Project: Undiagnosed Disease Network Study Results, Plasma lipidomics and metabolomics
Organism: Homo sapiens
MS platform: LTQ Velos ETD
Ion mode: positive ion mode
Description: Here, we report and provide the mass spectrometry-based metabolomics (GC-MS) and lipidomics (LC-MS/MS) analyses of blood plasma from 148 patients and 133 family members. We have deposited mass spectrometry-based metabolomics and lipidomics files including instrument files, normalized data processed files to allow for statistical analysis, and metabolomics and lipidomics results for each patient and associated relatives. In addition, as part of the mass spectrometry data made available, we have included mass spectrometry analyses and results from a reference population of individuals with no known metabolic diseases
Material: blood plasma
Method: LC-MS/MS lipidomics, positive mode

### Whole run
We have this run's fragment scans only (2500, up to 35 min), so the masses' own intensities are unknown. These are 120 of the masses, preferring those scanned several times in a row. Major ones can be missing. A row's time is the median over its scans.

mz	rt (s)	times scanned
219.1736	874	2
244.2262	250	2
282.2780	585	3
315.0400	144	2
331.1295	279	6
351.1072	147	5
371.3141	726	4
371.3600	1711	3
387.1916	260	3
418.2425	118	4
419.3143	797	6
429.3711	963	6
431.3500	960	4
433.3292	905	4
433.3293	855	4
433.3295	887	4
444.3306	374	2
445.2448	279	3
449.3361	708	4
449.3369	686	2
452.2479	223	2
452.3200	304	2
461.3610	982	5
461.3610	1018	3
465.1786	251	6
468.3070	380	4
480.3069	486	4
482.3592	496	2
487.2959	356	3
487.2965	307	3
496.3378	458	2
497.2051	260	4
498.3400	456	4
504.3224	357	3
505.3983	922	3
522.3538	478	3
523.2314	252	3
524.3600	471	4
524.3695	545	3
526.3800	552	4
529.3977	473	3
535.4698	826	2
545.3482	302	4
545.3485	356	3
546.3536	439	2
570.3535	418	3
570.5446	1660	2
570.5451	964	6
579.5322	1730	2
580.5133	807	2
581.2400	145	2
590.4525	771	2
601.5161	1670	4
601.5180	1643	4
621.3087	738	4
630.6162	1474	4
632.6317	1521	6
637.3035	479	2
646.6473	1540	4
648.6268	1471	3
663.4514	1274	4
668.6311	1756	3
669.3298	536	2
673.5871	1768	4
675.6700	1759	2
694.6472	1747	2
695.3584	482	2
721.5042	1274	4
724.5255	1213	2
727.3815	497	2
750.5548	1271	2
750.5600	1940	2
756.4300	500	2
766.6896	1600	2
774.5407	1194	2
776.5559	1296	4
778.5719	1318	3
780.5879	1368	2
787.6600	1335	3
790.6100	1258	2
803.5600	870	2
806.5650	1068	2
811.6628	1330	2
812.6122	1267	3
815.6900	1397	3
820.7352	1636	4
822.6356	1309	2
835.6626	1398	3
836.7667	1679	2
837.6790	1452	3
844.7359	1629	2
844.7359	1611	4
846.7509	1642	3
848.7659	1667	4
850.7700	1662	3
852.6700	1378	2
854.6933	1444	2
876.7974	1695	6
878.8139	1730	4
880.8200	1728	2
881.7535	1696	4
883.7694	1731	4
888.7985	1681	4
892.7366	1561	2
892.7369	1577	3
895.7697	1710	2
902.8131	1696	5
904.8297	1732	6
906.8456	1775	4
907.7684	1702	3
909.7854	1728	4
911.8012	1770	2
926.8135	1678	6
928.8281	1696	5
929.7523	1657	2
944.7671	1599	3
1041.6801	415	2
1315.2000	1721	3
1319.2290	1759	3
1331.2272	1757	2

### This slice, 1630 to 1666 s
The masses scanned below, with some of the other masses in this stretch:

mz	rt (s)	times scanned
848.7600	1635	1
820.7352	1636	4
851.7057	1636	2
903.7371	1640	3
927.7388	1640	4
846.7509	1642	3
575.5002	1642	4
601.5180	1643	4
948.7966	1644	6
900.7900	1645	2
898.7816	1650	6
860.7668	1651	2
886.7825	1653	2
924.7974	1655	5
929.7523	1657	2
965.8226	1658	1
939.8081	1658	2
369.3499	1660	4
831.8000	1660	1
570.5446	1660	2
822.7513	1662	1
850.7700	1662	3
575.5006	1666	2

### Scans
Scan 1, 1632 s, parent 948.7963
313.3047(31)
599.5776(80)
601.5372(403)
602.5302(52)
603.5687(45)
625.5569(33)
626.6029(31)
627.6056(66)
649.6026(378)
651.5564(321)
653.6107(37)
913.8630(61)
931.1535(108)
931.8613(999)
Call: Best ion formula, uncertain: C61H106NO6+. Much of the strong signal is not assigned to this ion.

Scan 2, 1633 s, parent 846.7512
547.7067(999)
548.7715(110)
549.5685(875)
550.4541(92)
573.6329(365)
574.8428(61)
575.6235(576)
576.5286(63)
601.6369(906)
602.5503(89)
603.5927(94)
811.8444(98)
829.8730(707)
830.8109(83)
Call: Best ion formula, uncertain: C53H100NO6+.

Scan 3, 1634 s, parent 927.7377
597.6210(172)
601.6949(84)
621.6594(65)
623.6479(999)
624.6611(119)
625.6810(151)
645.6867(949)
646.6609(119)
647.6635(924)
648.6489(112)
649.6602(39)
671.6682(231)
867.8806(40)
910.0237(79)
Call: Likely formula C59H100O6 ([M+Na]+, ion C59H100NaO6+). This scan alone may not settle the call.
Annotated peaks:
  623.6479: C45H83+
  645.6867: C45H89O+

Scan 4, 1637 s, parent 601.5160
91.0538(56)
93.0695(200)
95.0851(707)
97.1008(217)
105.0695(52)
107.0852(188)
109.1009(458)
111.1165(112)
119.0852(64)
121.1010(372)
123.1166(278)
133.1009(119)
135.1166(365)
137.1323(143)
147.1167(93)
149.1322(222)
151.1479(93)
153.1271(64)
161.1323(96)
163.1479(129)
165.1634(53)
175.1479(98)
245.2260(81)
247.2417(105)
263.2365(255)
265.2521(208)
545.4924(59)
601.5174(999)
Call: Likely formula C39H70O5 ([M+H-H2O]+, ion C39H69O4+).
Annotated peaks:
  91.0538: C7H7+
  93.0695: C7H9+
  95.0851: C7H11+
  97.1008: C7H13+
  105.0695: C8H9+
  107.0852: C8H11+
  109.1009: C8H13+
  111.1165: C8H15+
  119.0852: C9H11+
  121.1010: C9H13+
  123.1166: C9H15+
  133.1009: C10H13+
  135.1166: C10H15+
  137.1323: C10H17+
  147.1167: C11H15+
  149.1322: C11H17+
  151.1479: C11H19+
  153.1271: C10H17O+
  161.1323: C12H17+
  163.1479: C12H19+
  165.1634: C12H21+
  175.1479: C13H19+
  245.2260: C18H29+
  247.2417: C18H31+
  263.2365: C18H31O+
  265.2521: C18H33O+
  545.4924: C36H65O3+
  601.5174: C39H69O4+ precursor

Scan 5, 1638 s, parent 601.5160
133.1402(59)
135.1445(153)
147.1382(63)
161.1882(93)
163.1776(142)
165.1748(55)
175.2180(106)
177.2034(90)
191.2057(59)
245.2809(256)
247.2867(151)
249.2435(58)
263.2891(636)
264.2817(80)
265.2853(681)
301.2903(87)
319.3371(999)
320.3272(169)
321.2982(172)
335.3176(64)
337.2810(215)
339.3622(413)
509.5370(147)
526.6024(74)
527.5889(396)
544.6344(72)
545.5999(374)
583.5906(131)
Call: Best ion formula, uncertain: C39H69O4+. This scan alone may not settle the call.

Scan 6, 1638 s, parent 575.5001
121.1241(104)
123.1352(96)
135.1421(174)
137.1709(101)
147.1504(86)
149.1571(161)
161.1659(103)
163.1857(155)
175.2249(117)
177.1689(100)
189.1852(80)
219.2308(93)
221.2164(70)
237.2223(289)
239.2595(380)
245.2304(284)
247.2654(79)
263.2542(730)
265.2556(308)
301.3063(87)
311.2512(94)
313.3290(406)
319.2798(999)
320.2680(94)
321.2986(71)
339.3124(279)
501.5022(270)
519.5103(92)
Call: Ion formula C37H67O4+; adduct and structure open. This scan alone may not settle the call.

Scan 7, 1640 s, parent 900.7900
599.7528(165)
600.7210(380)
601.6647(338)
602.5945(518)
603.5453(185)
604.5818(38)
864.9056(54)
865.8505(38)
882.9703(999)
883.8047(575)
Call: Best ion formula, uncertain: C57H104NO6+. What was isolated is the M+2 isotope of that ion.

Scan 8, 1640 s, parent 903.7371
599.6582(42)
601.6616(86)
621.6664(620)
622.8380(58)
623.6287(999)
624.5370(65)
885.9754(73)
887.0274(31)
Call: Ion formula C57H100NaO6+; adduct and structure open. This scan alone may not settle the call.

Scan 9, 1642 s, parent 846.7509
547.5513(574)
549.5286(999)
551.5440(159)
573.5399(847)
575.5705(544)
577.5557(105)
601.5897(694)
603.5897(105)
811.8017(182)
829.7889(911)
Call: Best ion formula, uncertain: C53H100NO6+.

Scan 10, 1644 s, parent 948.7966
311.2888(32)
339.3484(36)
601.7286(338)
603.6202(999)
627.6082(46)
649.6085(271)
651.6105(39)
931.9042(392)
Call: Best ion formula, uncertain: C61H106NO6+. This scan alone may not settle the call.

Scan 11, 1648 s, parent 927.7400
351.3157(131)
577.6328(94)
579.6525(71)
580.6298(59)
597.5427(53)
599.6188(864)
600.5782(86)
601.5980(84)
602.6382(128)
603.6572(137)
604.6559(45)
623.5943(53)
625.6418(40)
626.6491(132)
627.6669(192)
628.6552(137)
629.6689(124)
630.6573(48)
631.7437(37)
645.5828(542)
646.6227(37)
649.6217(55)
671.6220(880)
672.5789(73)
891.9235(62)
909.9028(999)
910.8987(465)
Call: Ion formula C59H100NaO6+; adduct and structure open. This scan alone may not settle the call.

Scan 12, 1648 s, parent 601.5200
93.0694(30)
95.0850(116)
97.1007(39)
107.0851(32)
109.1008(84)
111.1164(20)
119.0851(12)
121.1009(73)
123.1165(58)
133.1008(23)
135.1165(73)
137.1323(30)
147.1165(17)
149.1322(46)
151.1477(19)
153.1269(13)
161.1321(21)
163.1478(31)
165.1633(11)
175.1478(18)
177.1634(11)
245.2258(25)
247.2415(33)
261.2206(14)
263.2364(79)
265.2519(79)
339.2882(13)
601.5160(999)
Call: Likely formula C39H70O5 ([M+H-H2O]+, ion C39H69O4+).
Annotated peaks:
  93.0694: C7H9+
  95.0850: C7H11+
  97.1007: C7H13+
  107.0851: C8H11+
  109.1008: C8H13+
  111.1164: C8H15+
  119.0851: C9H11+
  121.1009: C9H13+
  123.1165: C9H15+
  133.1008: C10H13+
  135.1165: C10H15+
  137.1323: C10H17+
  147.1165: C11H15+
  149.1322: C11H17+
  151.1477: C11H19+
  153.1269: C10H17O+
  161.1321: C12H17+
  163.1478: C12H19+
  165.1633: C12H21+
  175.1478: C13H19+
  177.1634: C13H21+
  245.2258: C18H29+
  247.2415: C18H31+
  261.2206: C18H29O+
  263.2364: C18H31O+
  265.2519: C18H33O+
  339.2882: C21H39O3+
  601.5160: C39H69O4+ precursor

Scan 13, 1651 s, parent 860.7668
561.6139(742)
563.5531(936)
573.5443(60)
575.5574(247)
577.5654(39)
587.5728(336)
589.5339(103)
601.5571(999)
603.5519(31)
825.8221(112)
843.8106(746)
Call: Ion formula C54H102NO6+; adduct and structure open. This scan alone may not settle the call.

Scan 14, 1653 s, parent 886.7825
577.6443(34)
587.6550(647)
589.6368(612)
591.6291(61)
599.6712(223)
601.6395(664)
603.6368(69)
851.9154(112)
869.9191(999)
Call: Best ion formula, uncertain: C56H104NO6+. This scan alone may not settle the call.

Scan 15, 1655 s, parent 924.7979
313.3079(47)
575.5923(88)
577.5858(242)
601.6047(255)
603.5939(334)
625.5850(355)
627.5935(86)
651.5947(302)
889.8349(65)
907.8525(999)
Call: Ion formula C59H106NO6+; adduct and structure open. This scan alone may not settle the call.

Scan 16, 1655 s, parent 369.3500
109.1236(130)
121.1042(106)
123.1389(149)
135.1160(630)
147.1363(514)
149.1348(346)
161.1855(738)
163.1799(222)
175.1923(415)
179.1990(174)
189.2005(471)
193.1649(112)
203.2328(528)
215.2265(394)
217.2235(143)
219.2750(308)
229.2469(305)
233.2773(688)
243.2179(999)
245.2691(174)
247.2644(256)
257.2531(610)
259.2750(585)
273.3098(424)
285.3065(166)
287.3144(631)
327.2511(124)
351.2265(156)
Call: Ion formula C27H45+; adduct and structure open. This scan alone may not settle the call. Much of the strong signal is not assigned to this ion.

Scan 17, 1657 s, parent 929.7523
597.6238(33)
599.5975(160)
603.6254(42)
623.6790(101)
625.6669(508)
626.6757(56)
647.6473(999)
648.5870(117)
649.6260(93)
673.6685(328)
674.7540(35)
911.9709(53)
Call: Best ion formula, uncertain: C59H102NaO6+.
Annotated peaks:
  599.5975: C38H79O4+
  647.6473: C47H83+

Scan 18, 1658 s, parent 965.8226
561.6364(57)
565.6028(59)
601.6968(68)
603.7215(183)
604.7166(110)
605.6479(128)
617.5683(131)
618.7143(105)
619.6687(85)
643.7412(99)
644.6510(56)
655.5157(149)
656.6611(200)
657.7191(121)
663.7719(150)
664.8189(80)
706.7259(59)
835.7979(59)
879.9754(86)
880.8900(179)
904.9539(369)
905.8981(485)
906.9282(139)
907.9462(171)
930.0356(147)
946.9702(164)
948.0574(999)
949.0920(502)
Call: Best ion formula, uncertain: C61H109N2O6+. Another ion of the same compound would help confirm this.

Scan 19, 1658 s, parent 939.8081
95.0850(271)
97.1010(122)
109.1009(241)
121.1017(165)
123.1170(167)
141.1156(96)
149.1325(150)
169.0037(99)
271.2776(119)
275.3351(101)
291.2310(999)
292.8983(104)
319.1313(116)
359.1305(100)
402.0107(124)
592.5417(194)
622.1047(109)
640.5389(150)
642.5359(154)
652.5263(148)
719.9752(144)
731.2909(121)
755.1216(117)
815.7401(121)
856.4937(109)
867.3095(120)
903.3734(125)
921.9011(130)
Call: Best ion formula, uncertain: C59H107N2O6+. Another ion of the same compound would help confirm this.
Annotated peaks:
  95.0850: C7H11+
  97.1010: C7H13+
  109.1009: C8H13+
  121.1017: C9H13+
  123.1170: C9H15+
  149.1325: C11H17+
  291.2310: C19H31O2+
  319.1313: C21H19O3+
  592.5417: C41H70NO+
  652.5263: C42H70NO4+

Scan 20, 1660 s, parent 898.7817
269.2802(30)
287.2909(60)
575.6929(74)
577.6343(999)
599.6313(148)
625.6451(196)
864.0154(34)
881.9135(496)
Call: Best ion formula, uncertain: C57H104NO6+. This scan alone may not settle the call.

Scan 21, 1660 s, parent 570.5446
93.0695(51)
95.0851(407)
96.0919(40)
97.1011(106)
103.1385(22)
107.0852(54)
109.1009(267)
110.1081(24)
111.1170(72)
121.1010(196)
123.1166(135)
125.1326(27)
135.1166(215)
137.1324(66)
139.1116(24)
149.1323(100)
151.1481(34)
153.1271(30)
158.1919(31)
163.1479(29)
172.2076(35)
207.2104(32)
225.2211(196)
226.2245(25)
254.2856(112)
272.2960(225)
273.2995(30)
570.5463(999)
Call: Fragments with one fitting formula: 163.1479 C12H19+, 153.1271 C10H17O+, 151.1481 C11H19+, 149.1323 C11H17+, 139.1116 C9H15O+, 137.1324 C10H17+, 135.1166 C10H15+, 125.1326 C9H17+, 123.1166 C9H15+, 121.1010 C9H13+, 111.1170 C8H15+, 109.1009 C8H13+, 107.0852 C8H11+, 97.1011 C7H13+, 95.0851 C7H11+, 93.0695 C7H9+.

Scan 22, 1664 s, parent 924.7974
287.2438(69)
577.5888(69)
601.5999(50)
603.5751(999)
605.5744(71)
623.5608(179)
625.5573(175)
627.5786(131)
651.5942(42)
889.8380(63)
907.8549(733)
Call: Best ion formula, uncertain: C59H106NO6+.

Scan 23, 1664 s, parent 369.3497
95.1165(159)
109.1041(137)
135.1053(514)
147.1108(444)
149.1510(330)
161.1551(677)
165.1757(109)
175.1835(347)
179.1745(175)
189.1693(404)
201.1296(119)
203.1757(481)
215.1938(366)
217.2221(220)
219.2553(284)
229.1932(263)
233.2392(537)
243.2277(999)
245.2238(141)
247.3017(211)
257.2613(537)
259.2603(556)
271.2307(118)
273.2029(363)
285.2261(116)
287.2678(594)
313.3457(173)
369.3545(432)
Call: Best ion formula, uncertain: C27H45+. This scan alone may not settle the call. Much of the strong signal is not assigned to this ion.

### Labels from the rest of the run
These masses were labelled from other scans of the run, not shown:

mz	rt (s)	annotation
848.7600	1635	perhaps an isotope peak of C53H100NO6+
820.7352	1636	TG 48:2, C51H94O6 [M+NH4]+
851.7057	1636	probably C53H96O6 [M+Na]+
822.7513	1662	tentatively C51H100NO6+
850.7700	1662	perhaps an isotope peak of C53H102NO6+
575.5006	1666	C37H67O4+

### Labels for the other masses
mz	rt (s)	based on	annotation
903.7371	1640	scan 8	probably C57H100NaO6+
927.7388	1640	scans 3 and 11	probably C59H100O6 [M+Na]+
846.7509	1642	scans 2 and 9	tentatively C53H100NO6+
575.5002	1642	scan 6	probably C37H67O4+
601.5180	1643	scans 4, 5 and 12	probably C39H70O5 [M+H-H2O]+
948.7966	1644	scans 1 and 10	tentatively C61H106NO6+ (the spectrum may be mixed)
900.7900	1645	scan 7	perhaps an isotope peak of C57H104NO6+
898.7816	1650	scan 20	tentatively C57H104NO6+
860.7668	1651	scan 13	probably C54H102NO6+
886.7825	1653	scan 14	tentatively C56H104NO6+
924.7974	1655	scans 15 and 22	probably C59H106NO6+
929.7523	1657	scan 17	tentatively C59H102NaO6+
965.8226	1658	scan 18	tentatively C61H109N2O6+
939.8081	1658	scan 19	tentatively C59H107N2O6+
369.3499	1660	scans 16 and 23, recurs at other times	probably C27H45+ (the spectrum may be mixed) (perhaps background, or a peak's tail)
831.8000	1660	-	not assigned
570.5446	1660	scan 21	not assigned